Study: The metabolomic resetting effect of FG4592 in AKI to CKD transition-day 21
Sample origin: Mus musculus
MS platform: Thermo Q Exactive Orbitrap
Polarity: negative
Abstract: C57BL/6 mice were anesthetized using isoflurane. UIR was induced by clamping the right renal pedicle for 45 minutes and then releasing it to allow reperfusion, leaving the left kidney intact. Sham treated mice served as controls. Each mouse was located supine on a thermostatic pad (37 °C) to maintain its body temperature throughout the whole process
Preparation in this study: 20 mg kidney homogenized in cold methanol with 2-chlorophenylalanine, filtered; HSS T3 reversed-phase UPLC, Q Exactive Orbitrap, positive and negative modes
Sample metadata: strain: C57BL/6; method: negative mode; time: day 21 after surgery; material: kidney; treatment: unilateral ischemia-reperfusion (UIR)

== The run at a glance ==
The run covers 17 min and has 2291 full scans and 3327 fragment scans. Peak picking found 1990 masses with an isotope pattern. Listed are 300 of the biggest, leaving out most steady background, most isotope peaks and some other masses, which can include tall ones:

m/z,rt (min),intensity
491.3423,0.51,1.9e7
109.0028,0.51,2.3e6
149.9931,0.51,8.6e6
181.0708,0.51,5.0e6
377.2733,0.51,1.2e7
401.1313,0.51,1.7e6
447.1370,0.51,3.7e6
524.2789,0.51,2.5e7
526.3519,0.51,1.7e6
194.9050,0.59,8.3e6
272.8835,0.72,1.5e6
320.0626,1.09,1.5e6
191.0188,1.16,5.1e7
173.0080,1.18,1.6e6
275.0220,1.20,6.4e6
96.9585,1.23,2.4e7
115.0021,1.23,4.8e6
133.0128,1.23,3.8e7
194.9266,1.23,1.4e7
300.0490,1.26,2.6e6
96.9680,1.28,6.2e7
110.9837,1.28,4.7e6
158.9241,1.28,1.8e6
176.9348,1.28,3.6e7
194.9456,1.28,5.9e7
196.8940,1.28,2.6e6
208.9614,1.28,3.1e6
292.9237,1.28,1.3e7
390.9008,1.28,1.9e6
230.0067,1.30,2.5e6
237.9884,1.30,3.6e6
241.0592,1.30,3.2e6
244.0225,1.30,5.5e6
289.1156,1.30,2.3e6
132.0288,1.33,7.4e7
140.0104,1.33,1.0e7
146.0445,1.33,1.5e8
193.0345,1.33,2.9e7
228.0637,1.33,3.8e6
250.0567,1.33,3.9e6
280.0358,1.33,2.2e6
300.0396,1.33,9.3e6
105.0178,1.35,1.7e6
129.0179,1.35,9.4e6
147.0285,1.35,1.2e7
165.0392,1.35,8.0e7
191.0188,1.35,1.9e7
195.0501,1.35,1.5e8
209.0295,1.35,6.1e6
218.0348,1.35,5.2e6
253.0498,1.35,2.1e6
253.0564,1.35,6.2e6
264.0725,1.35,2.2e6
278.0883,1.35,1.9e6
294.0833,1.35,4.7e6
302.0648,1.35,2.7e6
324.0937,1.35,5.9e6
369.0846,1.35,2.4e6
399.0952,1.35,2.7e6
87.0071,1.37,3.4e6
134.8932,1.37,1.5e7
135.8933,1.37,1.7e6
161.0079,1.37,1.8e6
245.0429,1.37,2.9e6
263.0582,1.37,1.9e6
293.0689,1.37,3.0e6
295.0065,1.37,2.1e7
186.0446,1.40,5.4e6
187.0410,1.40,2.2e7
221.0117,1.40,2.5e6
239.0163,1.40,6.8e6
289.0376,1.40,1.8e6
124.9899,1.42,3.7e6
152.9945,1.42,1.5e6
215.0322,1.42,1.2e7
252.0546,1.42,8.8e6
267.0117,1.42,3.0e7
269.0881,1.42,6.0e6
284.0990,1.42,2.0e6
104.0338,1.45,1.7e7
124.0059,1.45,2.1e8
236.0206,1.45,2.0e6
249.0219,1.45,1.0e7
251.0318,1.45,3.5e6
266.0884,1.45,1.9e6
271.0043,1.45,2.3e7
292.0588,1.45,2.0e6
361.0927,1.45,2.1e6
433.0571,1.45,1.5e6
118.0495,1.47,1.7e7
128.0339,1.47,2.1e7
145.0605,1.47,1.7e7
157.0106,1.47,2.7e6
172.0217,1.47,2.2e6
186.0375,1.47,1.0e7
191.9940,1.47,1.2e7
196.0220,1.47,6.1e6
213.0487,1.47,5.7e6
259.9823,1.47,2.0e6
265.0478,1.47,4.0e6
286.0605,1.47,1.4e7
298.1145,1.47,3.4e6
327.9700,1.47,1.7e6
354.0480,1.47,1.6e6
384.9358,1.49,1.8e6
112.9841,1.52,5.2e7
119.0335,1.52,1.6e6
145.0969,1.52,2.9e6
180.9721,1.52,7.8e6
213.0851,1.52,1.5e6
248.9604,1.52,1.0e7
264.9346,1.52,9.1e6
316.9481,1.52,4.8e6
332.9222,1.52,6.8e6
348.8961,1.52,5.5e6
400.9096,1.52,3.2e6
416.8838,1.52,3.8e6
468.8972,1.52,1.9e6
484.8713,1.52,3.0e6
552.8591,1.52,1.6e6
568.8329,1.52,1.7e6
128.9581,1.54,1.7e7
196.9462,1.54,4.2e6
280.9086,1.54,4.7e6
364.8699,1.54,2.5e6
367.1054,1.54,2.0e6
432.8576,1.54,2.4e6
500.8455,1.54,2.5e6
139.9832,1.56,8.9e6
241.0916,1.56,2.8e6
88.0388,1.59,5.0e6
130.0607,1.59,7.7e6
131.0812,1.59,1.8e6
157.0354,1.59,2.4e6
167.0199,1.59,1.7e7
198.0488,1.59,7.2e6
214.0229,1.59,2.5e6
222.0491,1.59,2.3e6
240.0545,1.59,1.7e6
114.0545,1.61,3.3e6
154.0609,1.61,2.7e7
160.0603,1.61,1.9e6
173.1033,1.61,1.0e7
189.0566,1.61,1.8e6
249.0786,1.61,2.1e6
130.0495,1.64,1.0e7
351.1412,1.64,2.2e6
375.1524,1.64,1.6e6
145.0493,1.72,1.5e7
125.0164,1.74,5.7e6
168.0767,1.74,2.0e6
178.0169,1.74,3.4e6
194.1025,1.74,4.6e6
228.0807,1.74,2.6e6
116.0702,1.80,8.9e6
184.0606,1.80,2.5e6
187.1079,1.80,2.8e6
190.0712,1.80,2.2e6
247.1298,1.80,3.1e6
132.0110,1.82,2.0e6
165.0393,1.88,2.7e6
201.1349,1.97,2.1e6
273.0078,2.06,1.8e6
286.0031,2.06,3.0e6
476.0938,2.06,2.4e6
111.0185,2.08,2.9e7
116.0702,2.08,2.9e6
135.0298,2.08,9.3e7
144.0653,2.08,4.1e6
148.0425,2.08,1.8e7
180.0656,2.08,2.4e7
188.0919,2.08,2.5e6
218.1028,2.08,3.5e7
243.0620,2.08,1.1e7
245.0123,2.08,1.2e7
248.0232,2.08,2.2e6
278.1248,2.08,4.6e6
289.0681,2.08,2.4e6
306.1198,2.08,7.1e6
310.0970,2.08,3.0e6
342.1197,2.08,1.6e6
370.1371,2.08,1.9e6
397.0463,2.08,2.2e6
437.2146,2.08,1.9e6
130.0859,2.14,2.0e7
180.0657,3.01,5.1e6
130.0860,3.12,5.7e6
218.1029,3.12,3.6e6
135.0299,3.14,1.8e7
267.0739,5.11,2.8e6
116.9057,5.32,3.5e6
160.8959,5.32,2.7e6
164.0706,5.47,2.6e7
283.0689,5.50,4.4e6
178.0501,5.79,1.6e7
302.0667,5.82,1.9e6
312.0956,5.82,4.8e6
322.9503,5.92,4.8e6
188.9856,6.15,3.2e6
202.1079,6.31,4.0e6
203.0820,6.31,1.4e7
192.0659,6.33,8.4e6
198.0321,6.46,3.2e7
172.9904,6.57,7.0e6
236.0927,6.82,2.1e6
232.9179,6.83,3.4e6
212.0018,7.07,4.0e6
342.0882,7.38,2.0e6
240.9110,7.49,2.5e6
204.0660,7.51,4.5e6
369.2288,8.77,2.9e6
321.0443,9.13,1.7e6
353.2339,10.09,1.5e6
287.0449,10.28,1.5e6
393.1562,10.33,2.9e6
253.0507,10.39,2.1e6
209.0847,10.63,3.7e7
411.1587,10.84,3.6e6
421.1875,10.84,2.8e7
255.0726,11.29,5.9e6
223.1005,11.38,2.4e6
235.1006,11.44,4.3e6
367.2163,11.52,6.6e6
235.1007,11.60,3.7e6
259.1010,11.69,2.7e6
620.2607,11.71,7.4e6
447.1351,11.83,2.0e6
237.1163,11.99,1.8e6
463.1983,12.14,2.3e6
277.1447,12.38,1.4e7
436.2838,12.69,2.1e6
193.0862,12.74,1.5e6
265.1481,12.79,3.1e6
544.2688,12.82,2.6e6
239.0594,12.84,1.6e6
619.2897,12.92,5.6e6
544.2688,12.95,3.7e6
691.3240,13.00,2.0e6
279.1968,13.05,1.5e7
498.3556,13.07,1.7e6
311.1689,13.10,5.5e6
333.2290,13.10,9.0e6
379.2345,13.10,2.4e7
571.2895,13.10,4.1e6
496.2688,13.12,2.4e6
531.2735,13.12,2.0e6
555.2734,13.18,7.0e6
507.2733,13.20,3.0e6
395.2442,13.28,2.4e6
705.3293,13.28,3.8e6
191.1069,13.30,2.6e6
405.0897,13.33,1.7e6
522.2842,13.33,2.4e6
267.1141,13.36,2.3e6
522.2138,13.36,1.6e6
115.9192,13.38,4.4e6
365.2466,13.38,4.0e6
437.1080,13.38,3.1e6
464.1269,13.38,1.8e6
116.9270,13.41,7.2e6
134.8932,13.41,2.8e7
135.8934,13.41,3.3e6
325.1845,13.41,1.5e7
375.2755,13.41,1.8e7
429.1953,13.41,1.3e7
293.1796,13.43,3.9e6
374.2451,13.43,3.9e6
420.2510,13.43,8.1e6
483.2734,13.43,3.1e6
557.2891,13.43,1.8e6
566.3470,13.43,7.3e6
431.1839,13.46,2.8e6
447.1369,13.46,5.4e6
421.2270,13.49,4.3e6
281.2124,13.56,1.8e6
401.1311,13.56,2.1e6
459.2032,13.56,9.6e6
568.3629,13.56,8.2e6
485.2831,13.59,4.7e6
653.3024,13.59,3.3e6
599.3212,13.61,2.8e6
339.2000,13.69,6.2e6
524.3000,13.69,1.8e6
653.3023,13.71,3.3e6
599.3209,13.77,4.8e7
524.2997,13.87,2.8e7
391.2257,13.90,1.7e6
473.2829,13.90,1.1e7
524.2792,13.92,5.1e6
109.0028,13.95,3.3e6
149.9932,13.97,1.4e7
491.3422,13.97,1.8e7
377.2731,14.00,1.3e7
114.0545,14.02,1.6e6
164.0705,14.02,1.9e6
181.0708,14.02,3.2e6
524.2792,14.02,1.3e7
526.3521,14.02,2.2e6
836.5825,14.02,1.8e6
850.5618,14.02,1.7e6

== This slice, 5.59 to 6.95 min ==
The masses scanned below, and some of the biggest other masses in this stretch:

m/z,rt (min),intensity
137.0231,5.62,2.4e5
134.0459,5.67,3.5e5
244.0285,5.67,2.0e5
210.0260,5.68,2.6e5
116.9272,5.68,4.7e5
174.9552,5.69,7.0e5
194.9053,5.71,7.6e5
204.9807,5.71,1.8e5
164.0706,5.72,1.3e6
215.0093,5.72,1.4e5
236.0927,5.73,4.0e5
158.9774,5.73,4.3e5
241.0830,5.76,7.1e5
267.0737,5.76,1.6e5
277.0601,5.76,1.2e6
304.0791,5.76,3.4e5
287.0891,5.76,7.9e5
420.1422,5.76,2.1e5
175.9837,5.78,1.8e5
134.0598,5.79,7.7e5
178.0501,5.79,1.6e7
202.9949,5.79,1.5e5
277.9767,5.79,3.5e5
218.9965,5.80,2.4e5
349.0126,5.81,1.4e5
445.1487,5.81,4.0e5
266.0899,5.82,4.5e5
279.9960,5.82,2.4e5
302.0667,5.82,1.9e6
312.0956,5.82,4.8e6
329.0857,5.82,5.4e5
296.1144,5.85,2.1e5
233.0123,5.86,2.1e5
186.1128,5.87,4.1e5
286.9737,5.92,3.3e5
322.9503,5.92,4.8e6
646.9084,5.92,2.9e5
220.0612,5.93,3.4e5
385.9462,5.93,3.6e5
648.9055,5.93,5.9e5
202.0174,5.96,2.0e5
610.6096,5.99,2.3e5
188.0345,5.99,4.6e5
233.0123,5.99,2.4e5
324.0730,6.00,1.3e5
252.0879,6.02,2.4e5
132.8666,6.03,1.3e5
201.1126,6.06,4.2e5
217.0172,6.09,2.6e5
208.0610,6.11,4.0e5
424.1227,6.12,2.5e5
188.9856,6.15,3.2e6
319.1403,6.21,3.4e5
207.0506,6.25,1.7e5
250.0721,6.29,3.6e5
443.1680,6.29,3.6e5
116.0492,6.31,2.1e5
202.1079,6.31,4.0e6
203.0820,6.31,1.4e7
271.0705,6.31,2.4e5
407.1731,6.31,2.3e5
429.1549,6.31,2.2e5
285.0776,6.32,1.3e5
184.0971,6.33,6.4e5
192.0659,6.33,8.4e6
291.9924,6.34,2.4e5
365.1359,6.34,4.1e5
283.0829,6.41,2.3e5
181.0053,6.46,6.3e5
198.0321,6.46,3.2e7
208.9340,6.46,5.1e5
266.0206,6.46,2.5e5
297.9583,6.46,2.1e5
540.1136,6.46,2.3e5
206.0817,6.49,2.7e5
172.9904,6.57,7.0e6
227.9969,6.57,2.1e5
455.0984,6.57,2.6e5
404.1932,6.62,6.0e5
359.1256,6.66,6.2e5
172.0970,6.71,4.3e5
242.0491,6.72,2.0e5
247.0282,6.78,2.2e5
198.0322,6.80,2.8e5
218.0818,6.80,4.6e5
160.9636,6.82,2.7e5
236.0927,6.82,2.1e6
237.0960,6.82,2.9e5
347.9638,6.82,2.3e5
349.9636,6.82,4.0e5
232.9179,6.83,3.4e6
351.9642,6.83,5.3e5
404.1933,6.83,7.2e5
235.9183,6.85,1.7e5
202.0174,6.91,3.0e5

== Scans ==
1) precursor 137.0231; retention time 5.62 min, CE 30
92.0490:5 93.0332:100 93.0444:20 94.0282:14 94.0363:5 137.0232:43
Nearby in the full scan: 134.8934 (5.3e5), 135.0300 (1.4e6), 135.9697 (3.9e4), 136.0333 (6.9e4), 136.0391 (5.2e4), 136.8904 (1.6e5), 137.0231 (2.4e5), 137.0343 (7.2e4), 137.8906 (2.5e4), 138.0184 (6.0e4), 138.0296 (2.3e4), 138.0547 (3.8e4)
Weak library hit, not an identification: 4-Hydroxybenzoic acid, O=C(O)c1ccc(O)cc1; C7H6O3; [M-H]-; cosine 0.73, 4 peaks. Formula candidates: C7H5O3-, score 0.88. Top candidate: [M-H]- of C7H6O3. Neutral losses: CO2 to 93.0332. The spectrum may be mixed.

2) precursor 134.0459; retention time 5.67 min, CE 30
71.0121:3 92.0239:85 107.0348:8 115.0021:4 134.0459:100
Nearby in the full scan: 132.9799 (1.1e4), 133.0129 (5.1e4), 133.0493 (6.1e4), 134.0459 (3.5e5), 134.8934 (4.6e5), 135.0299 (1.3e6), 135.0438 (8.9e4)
Tentative composition C5H4N5-. The call may need more than this one scan.
Annotated peaks: m/z 134.0459 C5H4N5- precursor; m/z 107.0348 C4H3N4- (loss of HCN); m/z 92.0239 C4H2N3- (loss of CH2N2)

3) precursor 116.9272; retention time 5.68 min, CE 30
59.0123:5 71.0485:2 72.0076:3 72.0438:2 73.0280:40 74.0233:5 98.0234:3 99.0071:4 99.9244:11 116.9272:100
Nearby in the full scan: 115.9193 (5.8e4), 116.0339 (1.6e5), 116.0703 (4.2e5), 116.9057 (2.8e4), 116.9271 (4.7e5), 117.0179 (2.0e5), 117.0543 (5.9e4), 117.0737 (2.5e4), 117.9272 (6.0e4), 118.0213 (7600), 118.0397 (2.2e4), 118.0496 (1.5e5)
Unknown.

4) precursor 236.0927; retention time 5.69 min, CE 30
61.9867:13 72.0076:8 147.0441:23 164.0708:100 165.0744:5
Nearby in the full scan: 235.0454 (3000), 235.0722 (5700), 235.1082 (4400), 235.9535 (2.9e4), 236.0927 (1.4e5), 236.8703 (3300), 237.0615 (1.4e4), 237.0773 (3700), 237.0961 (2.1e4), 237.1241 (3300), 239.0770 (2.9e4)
Composition C12H14NO4-; not identified further. Class: Carboxylic acids and derivatives.
Annotated peaks: m/z 164.0708 C9H10NO2- (loss of C3H4O2); m/z 147.0441 C9H7O2- (loss of C3H7NO2); m/z 72.0076 C2H2NO2- (loss of C10H12O2)

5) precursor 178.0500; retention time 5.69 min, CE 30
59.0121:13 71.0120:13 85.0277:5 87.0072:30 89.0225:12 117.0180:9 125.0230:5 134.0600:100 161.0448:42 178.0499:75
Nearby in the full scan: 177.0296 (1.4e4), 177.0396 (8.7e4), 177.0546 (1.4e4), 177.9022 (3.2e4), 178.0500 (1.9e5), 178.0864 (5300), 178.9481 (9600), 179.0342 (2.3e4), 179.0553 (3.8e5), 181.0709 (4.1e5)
Neutral losses: CO2 to 134.0600. Small ions: 71.0120 C3H3O2-, 59.0121 C2H3O2-.

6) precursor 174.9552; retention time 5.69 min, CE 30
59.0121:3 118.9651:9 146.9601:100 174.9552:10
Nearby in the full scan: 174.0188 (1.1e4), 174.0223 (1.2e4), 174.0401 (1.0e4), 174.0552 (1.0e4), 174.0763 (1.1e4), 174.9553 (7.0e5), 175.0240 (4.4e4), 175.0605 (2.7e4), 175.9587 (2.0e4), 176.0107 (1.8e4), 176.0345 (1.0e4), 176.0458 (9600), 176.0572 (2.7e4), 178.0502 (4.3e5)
Likely inorganic or metal-containing ion.

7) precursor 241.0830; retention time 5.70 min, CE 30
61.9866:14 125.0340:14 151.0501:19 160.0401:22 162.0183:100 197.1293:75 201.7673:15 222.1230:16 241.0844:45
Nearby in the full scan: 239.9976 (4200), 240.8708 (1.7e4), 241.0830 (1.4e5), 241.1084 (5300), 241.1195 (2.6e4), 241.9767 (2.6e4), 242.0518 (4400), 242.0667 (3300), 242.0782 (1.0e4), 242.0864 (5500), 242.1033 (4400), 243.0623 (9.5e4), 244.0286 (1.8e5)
Composition C10H13N2O5-; not identified further. This ion alone may not settle the call.
Annotated peaks: m/z 160.0401 C9H6NO2-; m/z 151.0501 C7H7N2O2- (loss of C3H6O3); m/z 125.0340 C5H5N2O2- (loss of C5H8O3)

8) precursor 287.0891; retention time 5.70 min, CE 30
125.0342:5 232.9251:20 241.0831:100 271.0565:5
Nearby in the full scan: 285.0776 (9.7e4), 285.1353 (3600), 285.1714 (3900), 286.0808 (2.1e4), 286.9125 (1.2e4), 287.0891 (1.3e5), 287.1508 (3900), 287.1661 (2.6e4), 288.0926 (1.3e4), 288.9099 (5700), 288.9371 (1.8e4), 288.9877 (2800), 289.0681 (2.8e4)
Elutes with scan 7, and together they fit one molecule, C10H14N2O5, as [M-H]- there and [M+HCOO]- here. So this ion is probably C11H15N2O7-.
Annotated peaks: m/z 271.0565 C10H11N2O7- (loss of CH4); m/z 241.0831 C10H13N2O5- (loss of CH2O2); m/z 125.0342 C5H5N2O2- (loss of C6H10O5)

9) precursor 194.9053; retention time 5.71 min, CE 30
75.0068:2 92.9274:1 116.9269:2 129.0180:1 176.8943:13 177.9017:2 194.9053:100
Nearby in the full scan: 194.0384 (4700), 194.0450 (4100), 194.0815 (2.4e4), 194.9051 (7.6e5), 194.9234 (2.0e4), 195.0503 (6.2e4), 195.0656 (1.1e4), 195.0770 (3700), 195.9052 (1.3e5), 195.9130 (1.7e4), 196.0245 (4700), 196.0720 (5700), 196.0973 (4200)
Likely inorganic or metal-containing ion.

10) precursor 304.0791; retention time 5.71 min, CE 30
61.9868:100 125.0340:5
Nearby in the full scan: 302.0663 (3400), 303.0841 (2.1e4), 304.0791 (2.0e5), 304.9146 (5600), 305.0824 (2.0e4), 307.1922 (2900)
Comes out with scan 7, and the two masses fit one molecule, C10H14N2O5, as [M-H]- there and [M+NO3]- here. Without that clue: Tentative composition C13H15NNaO6-. Class: Carboxylic acids and derivatives. This ion alone may not settle the call.

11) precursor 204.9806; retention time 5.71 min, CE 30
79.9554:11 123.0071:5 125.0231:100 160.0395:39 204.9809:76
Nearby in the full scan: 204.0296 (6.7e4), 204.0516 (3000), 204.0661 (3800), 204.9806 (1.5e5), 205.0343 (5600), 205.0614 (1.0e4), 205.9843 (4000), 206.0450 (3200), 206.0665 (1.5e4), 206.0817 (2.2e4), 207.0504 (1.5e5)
Composition C6H5O6S-; not identified further. Class: Organic sulfuric acids and derivatives.
Annotated peaks: m/z 204.9809 C6H5O6S- precursor; m/z 125.0231 C6H5O3- (loss of SO3)

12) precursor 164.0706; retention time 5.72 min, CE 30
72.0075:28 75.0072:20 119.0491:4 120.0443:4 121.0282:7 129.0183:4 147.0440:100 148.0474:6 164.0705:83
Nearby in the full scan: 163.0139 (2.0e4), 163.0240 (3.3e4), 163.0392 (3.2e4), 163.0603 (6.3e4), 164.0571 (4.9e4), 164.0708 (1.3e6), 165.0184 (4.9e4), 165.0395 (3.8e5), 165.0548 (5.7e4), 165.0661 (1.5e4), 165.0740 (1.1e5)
Phenylalanine, C9H11NO2, [M-H]-, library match (level 2). SMILES C(=O)(O)C(N)Cc1ccccc1. (Carboxylic acids and derivatives).
Annotated peaks: m/z 164.0705 C9H10NO2- precursor; m/z 147.0440 C9H7O2- (loss of NH3); m/z 121.0282 C7H5O2- (loss of C2H5N); m/z 119.0491 C8H7O- (loss of CH3NO); m/z 72.0075 C2H2NO2- (loss of C7H8)

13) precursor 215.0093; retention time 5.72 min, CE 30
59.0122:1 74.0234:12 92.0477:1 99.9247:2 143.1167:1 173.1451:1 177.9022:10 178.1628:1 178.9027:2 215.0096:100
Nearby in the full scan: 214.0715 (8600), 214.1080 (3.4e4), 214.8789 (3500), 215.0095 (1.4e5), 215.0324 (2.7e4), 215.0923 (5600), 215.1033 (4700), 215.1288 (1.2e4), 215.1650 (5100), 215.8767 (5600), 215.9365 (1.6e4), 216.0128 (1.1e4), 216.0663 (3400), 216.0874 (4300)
Likely inorganic or metal-containing ion. A better scan would help confirm this.

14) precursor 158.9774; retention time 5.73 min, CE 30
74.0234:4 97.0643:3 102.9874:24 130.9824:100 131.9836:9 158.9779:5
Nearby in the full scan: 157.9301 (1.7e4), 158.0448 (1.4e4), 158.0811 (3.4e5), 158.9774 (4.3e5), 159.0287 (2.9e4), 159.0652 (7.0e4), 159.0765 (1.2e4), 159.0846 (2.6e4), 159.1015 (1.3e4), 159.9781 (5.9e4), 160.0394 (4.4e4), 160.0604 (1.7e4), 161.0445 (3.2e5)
Probably not a sample metabolite as such: magnesium adduct ion, MgC3H3O6-.

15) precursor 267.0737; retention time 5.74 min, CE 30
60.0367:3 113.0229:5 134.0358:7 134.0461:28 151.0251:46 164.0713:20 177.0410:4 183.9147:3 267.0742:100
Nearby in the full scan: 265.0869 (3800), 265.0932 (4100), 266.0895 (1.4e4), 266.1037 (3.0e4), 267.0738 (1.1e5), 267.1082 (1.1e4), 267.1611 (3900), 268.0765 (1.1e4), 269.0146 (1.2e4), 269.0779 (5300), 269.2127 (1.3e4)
Formula candidates: C8H16N2O6P-, score 0.43; C10H11N4O5-, score 0.12; C15H11N2O3-, score 0.08.

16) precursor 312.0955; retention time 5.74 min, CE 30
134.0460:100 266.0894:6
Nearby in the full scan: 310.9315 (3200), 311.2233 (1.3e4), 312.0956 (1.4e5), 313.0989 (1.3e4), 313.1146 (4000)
Composition C11H14N5O6-; not identified further. Class: Purine nucleosides.
Annotated peaks: m/z 266.0894 C10H12N5O4- (loss of CH2O2)

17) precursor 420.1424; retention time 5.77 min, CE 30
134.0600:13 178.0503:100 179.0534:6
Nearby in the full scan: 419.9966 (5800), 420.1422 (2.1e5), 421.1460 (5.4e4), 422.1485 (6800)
Formula candidates: C24H22NO6-, score 0.49; C16H26N3O8S-, score 0.30.

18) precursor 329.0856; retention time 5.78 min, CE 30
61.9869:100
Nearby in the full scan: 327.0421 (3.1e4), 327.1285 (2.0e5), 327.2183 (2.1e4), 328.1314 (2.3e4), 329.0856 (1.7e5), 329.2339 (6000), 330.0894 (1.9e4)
Comes out with scan 16, and the two masses fit one molecule, C10H13N5O4, as [M+HCOO]- there and [M+NO3]- here. Without that clue: Formula candidates: C13H12F3N4O3-, score 0.40.

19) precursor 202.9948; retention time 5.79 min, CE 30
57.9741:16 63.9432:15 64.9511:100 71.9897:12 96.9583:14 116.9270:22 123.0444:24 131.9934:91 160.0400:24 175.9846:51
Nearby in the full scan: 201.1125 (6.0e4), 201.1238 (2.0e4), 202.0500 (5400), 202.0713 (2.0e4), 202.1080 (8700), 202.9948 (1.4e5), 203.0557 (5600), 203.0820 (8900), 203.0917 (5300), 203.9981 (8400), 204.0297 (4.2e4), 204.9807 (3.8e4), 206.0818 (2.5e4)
Formula candidates: C6H7N2O2S2-, score 0.88. Top candidate: [M-H]- of C6H8N2O2S2. Under C6H7N2O2S2-: fragment formulas: 175.9846 C5H6NO2S2-, 131.9934 C4H6NS2-, 71.9897 C2H2NS-, 64.9511 HS2-, 57.9741 CNS-.

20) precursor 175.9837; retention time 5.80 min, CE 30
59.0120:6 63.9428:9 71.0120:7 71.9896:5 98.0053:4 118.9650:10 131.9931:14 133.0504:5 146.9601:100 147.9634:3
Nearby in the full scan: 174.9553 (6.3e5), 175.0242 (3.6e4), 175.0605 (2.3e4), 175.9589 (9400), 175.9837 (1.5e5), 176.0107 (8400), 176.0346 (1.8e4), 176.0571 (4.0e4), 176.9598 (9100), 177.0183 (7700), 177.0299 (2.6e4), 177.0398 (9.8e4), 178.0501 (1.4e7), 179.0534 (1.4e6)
Neutral losses: CO2 to 131.9931. Small ions: 71.0120 C3H3O2-, 59.0120 C2H3O2-.

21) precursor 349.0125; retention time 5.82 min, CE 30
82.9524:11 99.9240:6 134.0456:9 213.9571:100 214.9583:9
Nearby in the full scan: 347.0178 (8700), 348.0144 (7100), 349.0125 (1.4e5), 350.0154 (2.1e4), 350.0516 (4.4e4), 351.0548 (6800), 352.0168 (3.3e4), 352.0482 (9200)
Likely inorganic or metal-containing ion.

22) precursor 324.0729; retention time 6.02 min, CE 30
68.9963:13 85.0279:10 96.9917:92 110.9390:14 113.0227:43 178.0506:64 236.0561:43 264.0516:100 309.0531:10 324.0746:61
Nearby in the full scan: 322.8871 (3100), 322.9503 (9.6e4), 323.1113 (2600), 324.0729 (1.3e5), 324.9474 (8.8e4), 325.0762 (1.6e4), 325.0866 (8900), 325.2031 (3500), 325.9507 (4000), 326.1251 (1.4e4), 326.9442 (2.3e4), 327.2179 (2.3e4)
Formula candidates: C11H20NO6P2-, score 0.14. Neutral losses: C2H4O2 to 264.0516.

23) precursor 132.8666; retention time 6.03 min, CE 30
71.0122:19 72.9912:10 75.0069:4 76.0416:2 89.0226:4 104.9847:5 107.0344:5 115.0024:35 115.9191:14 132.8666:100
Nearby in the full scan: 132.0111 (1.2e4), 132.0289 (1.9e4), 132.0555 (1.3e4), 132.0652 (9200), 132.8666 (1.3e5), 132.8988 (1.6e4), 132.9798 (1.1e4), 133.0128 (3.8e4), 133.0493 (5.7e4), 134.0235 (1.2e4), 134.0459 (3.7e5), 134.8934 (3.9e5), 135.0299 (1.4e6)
Not annotated. The spectrum may be mixed.

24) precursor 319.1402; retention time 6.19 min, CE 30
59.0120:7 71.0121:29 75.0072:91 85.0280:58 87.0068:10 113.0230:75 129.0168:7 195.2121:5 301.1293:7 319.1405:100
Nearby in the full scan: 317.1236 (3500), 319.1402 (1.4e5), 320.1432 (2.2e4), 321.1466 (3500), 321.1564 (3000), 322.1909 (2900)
Formula candidates: C14H23O8-, score 0.57; C15H19N4O4-, score 0.12. Top candidate: [M-H]- of C14H24O8. Under C14H23O8-: assigned ions: 301.1293 C14H21O7-, 129.0168 C5H5O4-, 113.0230 C5H5O3-, 87.0068 C3H3O3-, 85.0280 C4H5O2-, 75.0072 C2H3O3-, 71.0121 C3H3O2-, 59.0120 C2H3O2-.

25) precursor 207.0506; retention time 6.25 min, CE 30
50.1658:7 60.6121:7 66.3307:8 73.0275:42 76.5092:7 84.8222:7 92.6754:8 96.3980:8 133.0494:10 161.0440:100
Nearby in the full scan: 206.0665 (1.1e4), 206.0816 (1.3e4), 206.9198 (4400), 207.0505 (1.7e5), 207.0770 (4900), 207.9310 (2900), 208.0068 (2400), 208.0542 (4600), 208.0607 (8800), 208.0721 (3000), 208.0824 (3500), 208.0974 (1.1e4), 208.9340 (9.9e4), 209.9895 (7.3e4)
Composition C7H11O7-; not identified further.
Annotated peaks: m/z 161.0440 C6H9O5- (loss of CH2O2); m/z 133.0494 C5H9O4- (loss of C2H2O3); m/z 73.0275 C3H5O2- (loss of C4H6O5)

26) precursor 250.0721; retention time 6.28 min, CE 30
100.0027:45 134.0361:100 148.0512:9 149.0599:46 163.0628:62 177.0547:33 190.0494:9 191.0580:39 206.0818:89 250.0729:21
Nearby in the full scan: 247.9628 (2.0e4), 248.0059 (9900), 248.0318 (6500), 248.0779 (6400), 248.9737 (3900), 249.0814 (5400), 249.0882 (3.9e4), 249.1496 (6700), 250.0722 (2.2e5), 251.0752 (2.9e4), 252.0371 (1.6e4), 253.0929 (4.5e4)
Tentatively N-feruloylglycine, COc1cc(C=CC(=O)NCC(=O)O)ccc1O (C12H13NO5, [M-H]-). Class: Carboxylic acids and derivatives.
Annotated peaks: m/z 206.0818 C11H12NO3- (loss of CO2); m/z 190.0494 C10H8NO3- (loss of C2H4O2); m/z 177.0547 C10H9O3- (loss of C2H3NO2); m/z 149.0599 C9H9O2- (loss of C3H3NO3); m/z 100.0027 C3H2NO3- (loss of C9H10O2)
Structure candidates for C12H13NO5 [M-H]-, most likely first: N-feruloylglycine, COc1cc(C=CC(=O)NCC(=O)O)ccc1O: 0.53; other: 0.47

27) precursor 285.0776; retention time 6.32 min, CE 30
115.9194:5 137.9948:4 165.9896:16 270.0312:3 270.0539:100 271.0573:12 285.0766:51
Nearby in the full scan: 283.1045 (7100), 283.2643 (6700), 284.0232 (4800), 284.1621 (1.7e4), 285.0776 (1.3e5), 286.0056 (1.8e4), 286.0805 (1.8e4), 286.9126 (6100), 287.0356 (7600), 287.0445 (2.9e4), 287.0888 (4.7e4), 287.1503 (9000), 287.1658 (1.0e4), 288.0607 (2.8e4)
Tentative composition C13H15O7-. The selected precursor is its M+2 isotope peak.

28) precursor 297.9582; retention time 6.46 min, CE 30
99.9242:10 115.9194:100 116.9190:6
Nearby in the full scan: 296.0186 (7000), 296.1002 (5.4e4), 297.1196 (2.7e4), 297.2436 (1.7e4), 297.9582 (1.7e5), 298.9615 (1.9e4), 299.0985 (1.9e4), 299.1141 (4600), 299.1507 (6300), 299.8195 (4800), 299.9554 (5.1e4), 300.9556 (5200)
Likely inorganic or metal-containing ion.

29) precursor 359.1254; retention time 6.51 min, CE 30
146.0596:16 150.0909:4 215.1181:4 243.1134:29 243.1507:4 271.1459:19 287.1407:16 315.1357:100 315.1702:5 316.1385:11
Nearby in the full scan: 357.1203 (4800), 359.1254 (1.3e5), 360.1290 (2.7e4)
Formula candidates: C15H23N2O6S-, score 0.11. Neutral losses: CO2 to 315.1357.

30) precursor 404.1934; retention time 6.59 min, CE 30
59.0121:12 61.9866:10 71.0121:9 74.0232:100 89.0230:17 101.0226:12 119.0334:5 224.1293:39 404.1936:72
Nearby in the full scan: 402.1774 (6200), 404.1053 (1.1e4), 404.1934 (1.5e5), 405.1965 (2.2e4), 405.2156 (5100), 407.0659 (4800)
Formula candidates: C18H30NO9-, score 0.38. Neutral losses: C6H12O6 to 224.1293. Small ions: 89.0230 C3H5O3-, 74.0232 C2H4NO2-, 71.0121 C3H3O2-, 59.0121 C2H3O2-.

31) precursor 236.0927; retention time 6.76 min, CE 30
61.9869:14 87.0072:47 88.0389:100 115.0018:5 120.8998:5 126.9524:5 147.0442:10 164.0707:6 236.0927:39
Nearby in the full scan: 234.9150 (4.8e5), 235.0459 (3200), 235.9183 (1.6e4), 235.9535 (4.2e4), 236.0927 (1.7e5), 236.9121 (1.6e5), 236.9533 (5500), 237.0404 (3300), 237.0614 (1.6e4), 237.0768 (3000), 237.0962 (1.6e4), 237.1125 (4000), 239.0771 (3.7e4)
Composition C12H14NO4-; not identified further. Class: Carboxylic acids and derivatives.
Annotated peaks: m/z 236.0927 C12H14NO4- precursor; m/z 164.0707 C9H10NO2- (loss of C3H4O2); m/z 147.0442 C9H7O2- (loss of C3H7NO2); m/z 115.0018 C4H3O4- (loss of C8H11N); m/z 88.0389 C3H6NO2- (loss of C9H8O2); m/z 87.0072 C3H3O3- (loss of C9H11NO)

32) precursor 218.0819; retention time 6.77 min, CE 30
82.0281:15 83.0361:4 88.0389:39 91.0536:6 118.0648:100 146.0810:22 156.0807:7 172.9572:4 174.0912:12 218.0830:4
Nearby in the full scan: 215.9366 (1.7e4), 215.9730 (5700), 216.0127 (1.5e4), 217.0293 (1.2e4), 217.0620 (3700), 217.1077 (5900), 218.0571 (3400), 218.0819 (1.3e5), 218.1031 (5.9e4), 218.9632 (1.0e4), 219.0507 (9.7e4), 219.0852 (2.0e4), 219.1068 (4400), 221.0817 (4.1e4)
Ion C12H12NO3-, likely [M-H]- of C12H13NO3; structure open.
Annotated peaks: m/z 174.0912 C11H12NO- (loss of CO2); m/z 156.0807 C11H10N- (loss of CH2O3); m/z 118.0648 C8H8N- (loss of C4H4O3); m/z 91.0536 C7H7- (loss of C5H5NO3); m/z 88.0389 C3H6NO2- (loss of C9H6O); m/z 82.0281 C4H4NO- (loss of C8H8O2)

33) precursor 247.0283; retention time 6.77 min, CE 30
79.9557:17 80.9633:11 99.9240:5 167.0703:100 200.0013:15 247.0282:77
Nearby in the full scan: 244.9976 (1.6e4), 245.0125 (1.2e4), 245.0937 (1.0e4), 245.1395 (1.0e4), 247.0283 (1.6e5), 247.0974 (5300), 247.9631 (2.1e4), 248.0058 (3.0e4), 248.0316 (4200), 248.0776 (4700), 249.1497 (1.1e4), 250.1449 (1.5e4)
Ion C9H11O6S-, likely [M-H]- of C9H12O6S; structure open. Class: Organic sulfuric acids and derivatives.
Annotated peaks: m/z 247.0282 C9H11O6S- precursor; m/z 167.0703 C9H11O3- (loss of SO3); m/z 80.9633 HO3S- (loss of C9H10O3)

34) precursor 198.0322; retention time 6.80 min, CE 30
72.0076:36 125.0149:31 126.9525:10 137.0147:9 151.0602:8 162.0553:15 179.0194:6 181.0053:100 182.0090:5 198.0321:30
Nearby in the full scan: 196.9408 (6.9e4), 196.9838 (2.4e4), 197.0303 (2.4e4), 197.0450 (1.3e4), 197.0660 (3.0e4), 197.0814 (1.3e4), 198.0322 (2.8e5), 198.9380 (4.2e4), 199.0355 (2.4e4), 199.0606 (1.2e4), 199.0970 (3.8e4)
Composition C9H9ClNO2-; not identified further. Class: Carboxylic acids and derivatives.
Annotated peaks: m/z 198.0321 C9H9ClNO2- precursor; m/z 181.0053 C9H6ClO2- (loss of NH3); m/z 162.0553 C9H8NO2- (loss of HCl); m/z 137.0147 C8H6Cl- (loss of CH3NO2); m/z 125.0149 C7H6Cl- (loss of C2H3NO2); m/z 72.0076 C2H2NO2- (loss of C7H7Cl)

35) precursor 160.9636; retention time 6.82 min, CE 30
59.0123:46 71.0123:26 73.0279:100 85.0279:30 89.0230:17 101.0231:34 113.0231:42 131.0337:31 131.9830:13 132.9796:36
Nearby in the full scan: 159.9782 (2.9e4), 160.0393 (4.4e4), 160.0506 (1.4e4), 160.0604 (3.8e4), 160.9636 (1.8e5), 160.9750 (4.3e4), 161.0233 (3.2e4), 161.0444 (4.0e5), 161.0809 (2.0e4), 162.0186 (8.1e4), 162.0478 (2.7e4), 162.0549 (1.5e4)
Unassigned. The spectrum may be mixed.

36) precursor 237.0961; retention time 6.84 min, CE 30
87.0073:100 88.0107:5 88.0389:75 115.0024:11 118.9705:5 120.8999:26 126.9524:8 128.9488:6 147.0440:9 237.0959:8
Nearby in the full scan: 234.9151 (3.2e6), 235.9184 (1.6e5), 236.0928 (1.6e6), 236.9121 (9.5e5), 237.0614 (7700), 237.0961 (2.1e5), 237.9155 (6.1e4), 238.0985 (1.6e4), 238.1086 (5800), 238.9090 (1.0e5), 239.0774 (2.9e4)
Ion C12H14NO4-, likely [M-H]- of C12H15NO4; structure open. Class: Carboxylic acids and derivatives. The selected precursor is its M+1 isotope peak. The spectrum may be mixed.

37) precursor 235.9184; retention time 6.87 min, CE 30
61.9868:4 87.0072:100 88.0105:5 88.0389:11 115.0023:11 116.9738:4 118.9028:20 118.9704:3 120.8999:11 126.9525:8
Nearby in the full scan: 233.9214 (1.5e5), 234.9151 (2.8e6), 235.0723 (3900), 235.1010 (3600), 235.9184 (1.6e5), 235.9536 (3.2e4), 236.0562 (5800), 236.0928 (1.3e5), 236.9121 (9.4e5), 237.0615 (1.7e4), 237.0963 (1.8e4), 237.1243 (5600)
Formula candidates: C5H3BrNO5-, score 0.44. The spectrum may be mixed.

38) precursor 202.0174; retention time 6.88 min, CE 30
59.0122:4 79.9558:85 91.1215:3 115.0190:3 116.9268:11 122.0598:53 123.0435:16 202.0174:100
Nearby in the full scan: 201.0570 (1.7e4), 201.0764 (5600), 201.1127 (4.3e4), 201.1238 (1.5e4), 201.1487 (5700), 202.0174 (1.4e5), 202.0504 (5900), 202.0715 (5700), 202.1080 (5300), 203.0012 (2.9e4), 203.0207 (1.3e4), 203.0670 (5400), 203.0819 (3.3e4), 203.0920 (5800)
Ion C7H8NO4S-, likely [M-H]- of C7H9NO4S; structure open.
Annotated peaks: m/z 202.0174 C7H8NO4S- precursor; m/z 123.0435 C7H7O2- (loss of HNO2S); m/z 122.0598 C7H8NO- (loss of SO3); m/z 59.0122 C2H3O2- (loss of C5H5NO2S)
Structure candidates for C7H9NO4S [M-H]-, most likely first: NCc1cccc(OS(=O)(=O)O)c1 (in silico): 0.07; 2-amino-p-cresol sulfate, Cc1ccc(OS(=O)(=O)O)cc1N: 0.04; other: 0.89

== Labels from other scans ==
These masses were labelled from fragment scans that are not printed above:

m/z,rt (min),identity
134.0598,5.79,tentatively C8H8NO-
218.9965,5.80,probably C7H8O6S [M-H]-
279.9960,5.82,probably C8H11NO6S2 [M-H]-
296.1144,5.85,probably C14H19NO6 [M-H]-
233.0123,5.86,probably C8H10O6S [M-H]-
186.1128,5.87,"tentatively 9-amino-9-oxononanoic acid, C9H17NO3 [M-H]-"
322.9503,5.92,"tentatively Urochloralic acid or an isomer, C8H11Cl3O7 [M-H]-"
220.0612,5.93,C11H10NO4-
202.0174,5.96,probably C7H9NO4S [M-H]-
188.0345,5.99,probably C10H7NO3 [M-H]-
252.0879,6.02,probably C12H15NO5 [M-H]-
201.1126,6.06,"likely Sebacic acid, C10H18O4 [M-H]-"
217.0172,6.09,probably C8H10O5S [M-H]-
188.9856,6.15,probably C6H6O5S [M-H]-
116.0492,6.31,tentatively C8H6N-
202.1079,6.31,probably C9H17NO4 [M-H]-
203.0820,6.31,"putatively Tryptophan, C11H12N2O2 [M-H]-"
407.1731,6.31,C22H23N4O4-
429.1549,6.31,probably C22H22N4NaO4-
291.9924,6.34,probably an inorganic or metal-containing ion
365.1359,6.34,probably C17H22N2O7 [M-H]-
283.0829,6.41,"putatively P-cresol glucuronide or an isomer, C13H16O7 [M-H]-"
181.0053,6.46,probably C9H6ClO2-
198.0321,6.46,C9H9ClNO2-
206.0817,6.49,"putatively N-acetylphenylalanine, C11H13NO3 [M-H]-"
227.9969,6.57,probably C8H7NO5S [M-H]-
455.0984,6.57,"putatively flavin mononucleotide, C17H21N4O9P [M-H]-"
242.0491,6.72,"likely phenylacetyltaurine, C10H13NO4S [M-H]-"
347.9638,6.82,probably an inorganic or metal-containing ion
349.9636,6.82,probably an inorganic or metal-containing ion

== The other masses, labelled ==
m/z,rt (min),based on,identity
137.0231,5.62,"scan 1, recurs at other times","unassigned (perhaps background, or a peak's tail)"
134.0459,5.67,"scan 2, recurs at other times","tentatively C5H4N5- (perhaps background, or a peak's tail)"
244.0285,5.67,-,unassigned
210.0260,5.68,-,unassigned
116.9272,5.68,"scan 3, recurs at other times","unassigned (perhaps background, or a peak's tail)"
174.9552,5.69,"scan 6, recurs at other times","probably an inorganic or metal-containing ion (perhaps background, or a peak's tail)"
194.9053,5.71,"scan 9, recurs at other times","probably an inorganic or metal-containing ion (perhaps background, or a peak's tail)"
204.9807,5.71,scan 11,C6H5O6S-
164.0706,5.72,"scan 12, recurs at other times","putatively Phenylalanine, C9H11NO2 [M-H]- (perhaps background, or a peak's tail)"
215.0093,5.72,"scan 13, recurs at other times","probably an inorganic or metal-containing ion (perhaps background, or a peak's tail)"
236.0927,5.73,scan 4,C12H14NO4-
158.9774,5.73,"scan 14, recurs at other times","probably a magnesium adduct ion (perhaps background, or a peak's tail)"
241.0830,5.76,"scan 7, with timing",probably [M-H]- of the molecule that gives 287.0891 (C10H14N2O5)
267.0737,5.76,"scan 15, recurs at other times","unassigned (perhaps background, or a peak's tail)"
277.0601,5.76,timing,probably [M+Cl]- of the molecule that gives 287.0891 (C10H14N2O5)
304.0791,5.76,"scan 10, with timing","tentatively C13H15NNaO6-, though it may just be [M+NO3]- of the molecule that gives 287.0891 (C10H14N2O5)"
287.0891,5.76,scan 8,"probably C11H15N2O7-, which with 241.0830 and 277.0601 fits [M+HCOO]- of C10H14N2O5"
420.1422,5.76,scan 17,unassigned
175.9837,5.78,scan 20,unassigned
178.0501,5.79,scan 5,unassigned
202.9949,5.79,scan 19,unassigned
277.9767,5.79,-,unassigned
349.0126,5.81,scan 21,probably an inorganic or metal-containing ion
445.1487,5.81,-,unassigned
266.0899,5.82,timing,probably [M-H]- of the molecule that gives 312.0956 (C10H13N5O4)
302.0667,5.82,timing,probably [M+Cl]- of the molecule that gives 312.0956 (C10H13N5O4)
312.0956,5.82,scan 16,"C11H14N5O6-, which with 266.0899, 302.0667 and 329.0857 fits [M+HCOO]- of C10H13N5O4"
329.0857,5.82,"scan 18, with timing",probably [M+NO3]- of the molecule that gives 312.0956 (C10H13N5O4)
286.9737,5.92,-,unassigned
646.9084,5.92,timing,probably [2M-H]- of the molecule that gives 322.9503 (tentatively Urochloralic acid or an isomer)
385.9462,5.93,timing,probably [M+NO3]- of the molecule that gives 322.9503 (tentatively Urochloralic acid or an isomer)
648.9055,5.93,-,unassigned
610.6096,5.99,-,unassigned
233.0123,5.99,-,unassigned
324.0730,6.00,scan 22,unassigned
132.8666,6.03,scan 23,unassigned
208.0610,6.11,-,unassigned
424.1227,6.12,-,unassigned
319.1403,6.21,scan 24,unassigned
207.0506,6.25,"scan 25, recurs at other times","C7H11O7- (perhaps background, or a peak's tail)"
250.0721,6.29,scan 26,"tentatively N-feruloylglycine, C12H13NO5 [M-H]-"
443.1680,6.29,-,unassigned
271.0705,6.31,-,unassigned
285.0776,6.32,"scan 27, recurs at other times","perhaps an isotope peak of C13H15O7- (perhaps background, or a peak's tail)"
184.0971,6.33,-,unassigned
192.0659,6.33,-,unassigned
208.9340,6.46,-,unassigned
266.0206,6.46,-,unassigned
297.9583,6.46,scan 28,probably an inorganic or metal-containing ion
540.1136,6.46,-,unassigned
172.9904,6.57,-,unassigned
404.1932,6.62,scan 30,unassigned
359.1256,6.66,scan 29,unassigned
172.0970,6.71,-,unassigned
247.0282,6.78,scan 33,probably C9H12O6S [M-H]-
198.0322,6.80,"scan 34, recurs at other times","C9H9ClNO2- (perhaps background, or a peak's tail)"
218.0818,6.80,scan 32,probably C12H13NO3 [M-H]-
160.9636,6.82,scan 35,unassigned
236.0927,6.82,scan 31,C12H14NO4-
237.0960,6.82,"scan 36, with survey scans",probably an isotope peak of 236.0927
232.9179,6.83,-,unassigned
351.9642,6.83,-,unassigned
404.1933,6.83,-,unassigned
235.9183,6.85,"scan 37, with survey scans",probably an isotope peak of 232.9179
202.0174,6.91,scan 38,probably C7H9NO4S [M-H]-

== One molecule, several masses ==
- At 5.76 min, 3 masses probably come from one molecule, C10H14N2O5: 287.0891 [M+HCOO]-, 241.0830 [M-H]- and 277.0601 [M+Cl]-.
- At 5.82 min, 4 masses probably come from one molecule, C10H13N5O4: 312.0956 [M+HCOO]-, 266.0899 [M-H]-, 302.0667 [M+Cl]- and 329.0857 [M+NO3]-.
- At 5.92 min, 3 masses probably come from one molecule, tentatively Urochloralic acid or an isomer (C8H11Cl3O7): 322.9503 [M-H]-, 385.9462 [M+NO3]- and 646.9084 [2M-H]-.